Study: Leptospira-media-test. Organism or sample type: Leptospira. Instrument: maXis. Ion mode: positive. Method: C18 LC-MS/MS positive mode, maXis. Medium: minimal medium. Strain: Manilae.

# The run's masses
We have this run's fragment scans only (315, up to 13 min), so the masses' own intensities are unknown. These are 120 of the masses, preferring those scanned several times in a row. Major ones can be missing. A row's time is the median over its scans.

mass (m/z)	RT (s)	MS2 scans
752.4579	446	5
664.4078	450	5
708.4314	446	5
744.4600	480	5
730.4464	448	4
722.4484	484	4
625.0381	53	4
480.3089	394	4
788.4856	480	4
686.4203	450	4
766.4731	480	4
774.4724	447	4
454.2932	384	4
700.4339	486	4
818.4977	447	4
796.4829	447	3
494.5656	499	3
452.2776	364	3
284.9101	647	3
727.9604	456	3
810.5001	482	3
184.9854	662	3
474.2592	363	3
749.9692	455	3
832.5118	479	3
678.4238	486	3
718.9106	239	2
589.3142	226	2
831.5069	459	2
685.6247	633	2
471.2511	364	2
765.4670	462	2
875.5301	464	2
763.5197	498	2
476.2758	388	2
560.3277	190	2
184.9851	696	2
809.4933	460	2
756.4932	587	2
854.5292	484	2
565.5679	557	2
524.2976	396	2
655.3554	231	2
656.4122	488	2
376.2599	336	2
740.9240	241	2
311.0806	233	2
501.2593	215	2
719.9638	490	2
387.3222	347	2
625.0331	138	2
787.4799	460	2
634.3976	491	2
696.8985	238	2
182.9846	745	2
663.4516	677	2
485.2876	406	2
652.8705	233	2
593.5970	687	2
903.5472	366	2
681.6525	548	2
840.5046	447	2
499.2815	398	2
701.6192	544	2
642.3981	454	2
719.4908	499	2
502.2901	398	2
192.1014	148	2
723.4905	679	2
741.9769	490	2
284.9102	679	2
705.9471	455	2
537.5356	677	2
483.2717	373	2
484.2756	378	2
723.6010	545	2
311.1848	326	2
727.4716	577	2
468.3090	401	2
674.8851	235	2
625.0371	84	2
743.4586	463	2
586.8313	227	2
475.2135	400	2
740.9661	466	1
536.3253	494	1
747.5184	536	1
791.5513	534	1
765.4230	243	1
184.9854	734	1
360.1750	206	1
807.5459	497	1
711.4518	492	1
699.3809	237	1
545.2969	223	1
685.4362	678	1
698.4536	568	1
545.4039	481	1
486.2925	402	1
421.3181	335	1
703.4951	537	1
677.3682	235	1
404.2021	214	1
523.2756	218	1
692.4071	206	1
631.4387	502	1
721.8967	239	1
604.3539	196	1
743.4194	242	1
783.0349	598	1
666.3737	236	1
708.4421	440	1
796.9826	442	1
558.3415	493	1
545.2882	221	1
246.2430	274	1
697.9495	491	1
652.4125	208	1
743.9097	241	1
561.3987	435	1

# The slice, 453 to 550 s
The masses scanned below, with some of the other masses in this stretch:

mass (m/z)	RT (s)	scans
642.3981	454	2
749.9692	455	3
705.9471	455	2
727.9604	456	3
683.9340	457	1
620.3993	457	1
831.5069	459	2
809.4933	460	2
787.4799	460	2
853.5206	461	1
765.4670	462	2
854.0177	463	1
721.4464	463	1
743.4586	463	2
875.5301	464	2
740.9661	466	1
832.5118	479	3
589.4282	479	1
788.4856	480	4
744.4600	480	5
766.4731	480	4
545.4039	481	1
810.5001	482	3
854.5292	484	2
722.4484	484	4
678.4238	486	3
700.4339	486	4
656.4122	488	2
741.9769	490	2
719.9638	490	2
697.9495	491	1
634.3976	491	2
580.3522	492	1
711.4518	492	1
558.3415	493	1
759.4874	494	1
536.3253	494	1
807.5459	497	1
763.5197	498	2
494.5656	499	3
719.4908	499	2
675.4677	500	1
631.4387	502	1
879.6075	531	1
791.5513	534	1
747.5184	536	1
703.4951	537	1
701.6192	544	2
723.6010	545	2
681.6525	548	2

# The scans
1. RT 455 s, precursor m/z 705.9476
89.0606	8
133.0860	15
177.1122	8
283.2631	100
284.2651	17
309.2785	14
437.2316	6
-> Fragments with one fitting formula: 89.0606 C4H9O2+. No formula scored well. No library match.

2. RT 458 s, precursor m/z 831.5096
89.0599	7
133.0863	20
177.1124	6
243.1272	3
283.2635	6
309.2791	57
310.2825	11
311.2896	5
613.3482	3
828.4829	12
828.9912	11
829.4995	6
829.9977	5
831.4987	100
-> Fragments with one fitting formula: 89.0599 C4H9O2+. No formula scored well. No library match.

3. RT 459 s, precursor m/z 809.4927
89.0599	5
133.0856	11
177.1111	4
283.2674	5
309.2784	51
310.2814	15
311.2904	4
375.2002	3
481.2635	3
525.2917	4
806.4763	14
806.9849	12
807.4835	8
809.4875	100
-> Fragments with one fitting formula: 89.0599 C4H9O2+. No formula scored well. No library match.

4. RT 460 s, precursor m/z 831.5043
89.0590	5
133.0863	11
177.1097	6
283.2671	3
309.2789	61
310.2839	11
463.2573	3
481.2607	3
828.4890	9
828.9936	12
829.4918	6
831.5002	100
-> Fragments with one fitting formula: 89.0590 C4H9O2+. No formula scored well. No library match.

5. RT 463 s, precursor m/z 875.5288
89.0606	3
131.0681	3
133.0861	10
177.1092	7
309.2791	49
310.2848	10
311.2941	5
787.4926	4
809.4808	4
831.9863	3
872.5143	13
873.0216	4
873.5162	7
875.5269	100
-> Fragments with one fitting formula: 89.0606 C4H9O2+. No formula scored well. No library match.

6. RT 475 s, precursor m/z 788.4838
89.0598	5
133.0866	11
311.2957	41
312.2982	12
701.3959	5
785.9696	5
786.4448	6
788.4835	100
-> Fragments with one fitting formula: 89.0598 C4H9O2+. No formula scored well. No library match.

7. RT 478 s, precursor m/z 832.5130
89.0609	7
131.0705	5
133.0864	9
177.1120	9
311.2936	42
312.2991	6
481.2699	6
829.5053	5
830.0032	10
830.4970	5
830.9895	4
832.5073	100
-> Fragments with one fitting formula: 131.0705 C6H11O3+. No formula scored well. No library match.

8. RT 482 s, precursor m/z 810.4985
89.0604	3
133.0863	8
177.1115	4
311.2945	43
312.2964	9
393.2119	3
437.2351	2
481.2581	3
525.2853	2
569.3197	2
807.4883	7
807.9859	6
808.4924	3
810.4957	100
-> Fragments with one fitting formula: 89.0604 C4H9O2+. No formula scored well. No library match.

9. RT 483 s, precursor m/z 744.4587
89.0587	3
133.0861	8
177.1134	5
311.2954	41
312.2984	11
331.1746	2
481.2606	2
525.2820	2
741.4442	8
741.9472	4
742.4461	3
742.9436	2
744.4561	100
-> Fragments with one fitting formula: 89.0587 C4H9O2+. No formula scored well. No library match.

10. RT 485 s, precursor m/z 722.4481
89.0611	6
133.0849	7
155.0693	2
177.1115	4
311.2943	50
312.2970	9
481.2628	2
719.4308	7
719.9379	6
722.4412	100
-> Candidate ion formulas, none certain: C39H64NO11+ 0.24. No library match.

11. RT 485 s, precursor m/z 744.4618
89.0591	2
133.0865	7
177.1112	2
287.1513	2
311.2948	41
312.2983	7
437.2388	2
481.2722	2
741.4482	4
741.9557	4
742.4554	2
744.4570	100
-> Fragments with one fitting formula: 89.0591 C4H9O2+. No formula scored well. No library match.

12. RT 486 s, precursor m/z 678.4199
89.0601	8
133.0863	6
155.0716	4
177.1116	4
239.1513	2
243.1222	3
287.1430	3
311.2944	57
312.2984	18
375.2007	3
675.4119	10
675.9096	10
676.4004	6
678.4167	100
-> Fragments with one fitting formula: 89.0601 C4H9O2+. No formula scored well. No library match.

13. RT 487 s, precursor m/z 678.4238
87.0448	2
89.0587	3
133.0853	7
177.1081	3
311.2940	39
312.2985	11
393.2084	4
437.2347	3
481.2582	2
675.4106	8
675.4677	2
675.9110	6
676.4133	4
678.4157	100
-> Fragments with one fitting formula: 89.0587 C4H9O2+, 87.0448 C4H7O2+. No formula scored well. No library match.

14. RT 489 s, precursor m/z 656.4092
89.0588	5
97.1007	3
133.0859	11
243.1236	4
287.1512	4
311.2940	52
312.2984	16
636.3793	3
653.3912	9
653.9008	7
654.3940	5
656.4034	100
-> Fragments with one fitting formula: 97.1007 C7H13+, 89.0588 C4H9O2+. No formula scored well. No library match.

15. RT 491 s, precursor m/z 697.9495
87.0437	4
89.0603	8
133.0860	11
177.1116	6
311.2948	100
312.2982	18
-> Fragments with one fitting formula: 89.0603 C4H9O2+. No formula scored well. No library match.

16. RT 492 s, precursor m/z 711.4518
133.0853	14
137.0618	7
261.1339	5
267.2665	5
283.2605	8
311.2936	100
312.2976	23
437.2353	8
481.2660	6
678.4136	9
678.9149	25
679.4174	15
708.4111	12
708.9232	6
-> No formula scored well. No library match.

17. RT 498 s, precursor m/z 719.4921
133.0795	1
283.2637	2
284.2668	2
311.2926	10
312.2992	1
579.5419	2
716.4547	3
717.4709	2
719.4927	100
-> Tentatively CCCCCCCCCCCCCCCC(=O)OCCOCCOCCOCCOCCOCCOCCOCCOCCOCCO or a related isomer (C36H72O12, [M+Na]+). Another ion of the same compound would help confirm this.
Peaks:
  719.4927 C36H72NaO12+ precursor
  311.2926 C20H39O2+
  283.2637 C18H35O2+

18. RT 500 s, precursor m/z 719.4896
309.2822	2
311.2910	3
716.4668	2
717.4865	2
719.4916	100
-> Tentative composition C36H72NaO12+. Another ion of the same compound would help confirm this.

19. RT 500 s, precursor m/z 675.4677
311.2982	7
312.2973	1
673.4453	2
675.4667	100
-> Ion formula C34H68NaO11+; adduct and structure open. Another ion of the same compound would help confirm this.

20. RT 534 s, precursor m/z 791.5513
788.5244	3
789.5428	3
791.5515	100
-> Ion formula C40H80NaO13+; adduct and structure open. Another ion of the same compound would help confirm this.

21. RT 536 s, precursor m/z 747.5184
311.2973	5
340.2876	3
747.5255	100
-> Tentative composition C38H76NaO12+. This scan alone may not settle the call.

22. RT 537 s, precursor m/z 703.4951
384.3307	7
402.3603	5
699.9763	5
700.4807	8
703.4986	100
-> Tentative composition C36H72NaO11+. Another ion of the same compound would help confirm this.

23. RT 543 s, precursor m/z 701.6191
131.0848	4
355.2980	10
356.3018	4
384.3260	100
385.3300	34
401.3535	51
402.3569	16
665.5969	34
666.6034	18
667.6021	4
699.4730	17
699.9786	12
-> Tentative composition C44H81N2O4+.
Peaks:
  666.6034 C44H78N2O2+•
  665.5969 C44H77N2O2+
  401.3535 C26H45N2O+
  384.3260 C26H42NO+
  355.2980 C25H39O+
  131.0848 C10H11+
Possible structures for C44H80N2O4 [M+H]+ (probability):
  CCCCCCC(O)CCCCCCCCCCC(=O)NCc1cccc(CNC(=O)CCCCCCCCCCC(O)CCCCCC)c1, p=0.28
  CCCCCCC(O)CCCCCCCCCCC(=O)NCc1ccc(CNC(=O)CCCCCCCCCCC(O)CCCCCC)cc1, p=0.17
  CCCCCCCC(O)CCCCCCCCCC(=O)NCc1cccc(CNC(=O)CCCCCCCCCC(O)CCCCCCC)c1, p=0.03
  none of these, p=0.52

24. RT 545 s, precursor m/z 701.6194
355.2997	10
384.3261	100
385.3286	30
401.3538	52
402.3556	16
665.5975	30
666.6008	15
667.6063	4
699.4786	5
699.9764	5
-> Tentative composition C44H81N2O4+. Class: Fatty Acyls.
Peaks:
  665.5975 C44H77N2O2+
  401.3538 C26H45N2O+
  384.3261 C26H42NO+
  355.2997 C25H39O+
Possible structures for C44H80N2O4 [M+H]+ (probability):
  CCCCCCC(O)CCCCCCCCCCC(=O)NCc1cccc(CNC(=O)CCCCCCCCCCC(O)CCCCCC)c1, p=0.28
  CCCCCCC(O)CCCCCCCCCCC(=O)NCc1ccc(CNC(=O)CCCCCCCCCCC(O)CCCCCC)cc1, p=0.17
  CCCCCCCC(O)CCCCCCCCCC(=O)NCc1cccc(CNC(=O)CCCCCCCCCC(O)CCCCCCC)c1, p=0.03
  none of these, p=0.52

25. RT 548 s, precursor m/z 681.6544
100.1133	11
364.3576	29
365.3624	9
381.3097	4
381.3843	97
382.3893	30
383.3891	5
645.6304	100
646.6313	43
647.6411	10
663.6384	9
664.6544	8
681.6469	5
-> Tentatively CCCCCCC(O)CCCCCCCCCCC(=O)NCCCCCCNC(=O)CCCCCCCCCCC(O)CCCCCC or a related isomer (C42H84N2O4, [M+H]+). Class: Fatty Acyls.
Peaks:
  681.6469 C42H85N2O4+ precursor
  663.6384 C42H83N2O3+
  645.6304 C42H81N2O2+
  381.3843 C24H49N2O+
  364.3576 C24H46NO+

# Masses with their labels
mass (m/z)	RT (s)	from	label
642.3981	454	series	probably a PEG-type polymer or detergent, one of a series 44.026 Da apart in neutral mass
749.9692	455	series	probably a PEG-type polymer or detergent, one of a series 44.026 Da apart in neutral mass
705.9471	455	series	probably a PEG-type polymer or detergent, one of a series 44.026 Da apart in neutral mass
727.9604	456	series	probably a PEG-type polymer or detergent, one of a series 44.026 Da apart in neutral mass
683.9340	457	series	probably a PEG-type polymer or detergent, one of a series 44.026 Da apart in neutral mass
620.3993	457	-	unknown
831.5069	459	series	probably a PEG-type polymer or detergent, one of a series 44.026 Da apart in neutral mass
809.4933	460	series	probably a PEG-type polymer or detergent, one of a series 44.026 Da apart in neutral mass
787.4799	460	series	probably a PEG-type polymer or detergent, one of a series 44.026 Da apart in neutral mass
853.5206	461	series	probably a PEG-type polymer or detergent, one of a series 44.026 Da apart in neutral mass
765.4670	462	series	probably a PEG-type polymer or detergent, one of a series 44.026 Da apart in neutral mass
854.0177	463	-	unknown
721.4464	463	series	probably a PEG-type polymer or detergent, one of a series 44.026 Da apart in neutral mass
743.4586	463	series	probably a PEG-type polymer or detergent, one of a series 44.026 Da apart in neutral mass
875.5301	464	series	probably a PEG-type polymer or detergent, one of a series 44.026 Da apart in neutral mass
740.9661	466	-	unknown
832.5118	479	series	probably a PEG-type polymer or detergent, one of a series 44.026 Da apart in neutral mass
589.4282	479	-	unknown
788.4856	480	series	probably a PEG-type polymer or detergent, one of a series 44.026 Da apart in neutral mass
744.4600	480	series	probably a PEG-type polymer or detergent, one of a series 44.026 Da apart in neutral mass
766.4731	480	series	probably a PEG-type polymer or detergent, one of a series 44.026 Da apart in neutral mass
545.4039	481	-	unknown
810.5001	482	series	probably a PEG-type polymer or detergent, one of a series 44.026 Da apart in neutral mass
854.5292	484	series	probably a PEG-type polymer or detergent, one of a series 44.026 Da apart in neutral mass
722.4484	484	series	probably a PEG-type polymer or detergent, one of a series 44.026 Da apart in neutral mass
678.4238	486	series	probably a PEG-type polymer or detergent, one of a series 44.026 Da apart in neutral mass
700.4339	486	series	probably a PEG-type polymer or detergent, one of a series 44.026 Da apart in neutral mass
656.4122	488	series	probably a PEG-type polymer or detergent, one of a series 44.026 Da apart in neutral mass
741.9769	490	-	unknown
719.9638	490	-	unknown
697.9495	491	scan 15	unknown
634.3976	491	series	probably a PEG-type polymer or detergent, one of a series 44.026 Da apart in neutral mass
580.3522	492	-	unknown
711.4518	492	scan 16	unknown
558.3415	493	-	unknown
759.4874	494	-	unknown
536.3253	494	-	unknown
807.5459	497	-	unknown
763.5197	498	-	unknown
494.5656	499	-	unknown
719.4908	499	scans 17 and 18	tentatively CCCCCCCCCCCCCCCC(=O)OCCOCCOCCOCCOCCOCCOCCOCCOCCOCCO or an isomer, C36H72O12 [M+Na]+, usually a lab contaminant
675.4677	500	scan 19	probably C34H68NaO11+
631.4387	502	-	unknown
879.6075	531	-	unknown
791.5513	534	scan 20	probably C40H80NaO13+
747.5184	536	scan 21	tentatively C38H76NaO12+
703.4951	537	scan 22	tentatively C36H72NaO11+
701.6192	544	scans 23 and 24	tentatively C44H81N2O4+
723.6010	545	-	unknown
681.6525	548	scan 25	tentatively CCCCCCC(O)CCCCCCCCCCC(=O)NCCCCCCNC(=O)CCCCCCCCCCC(O)CCCCCC or an isomer, C42H84N2O4 [M+H]+, usually a lab contaminant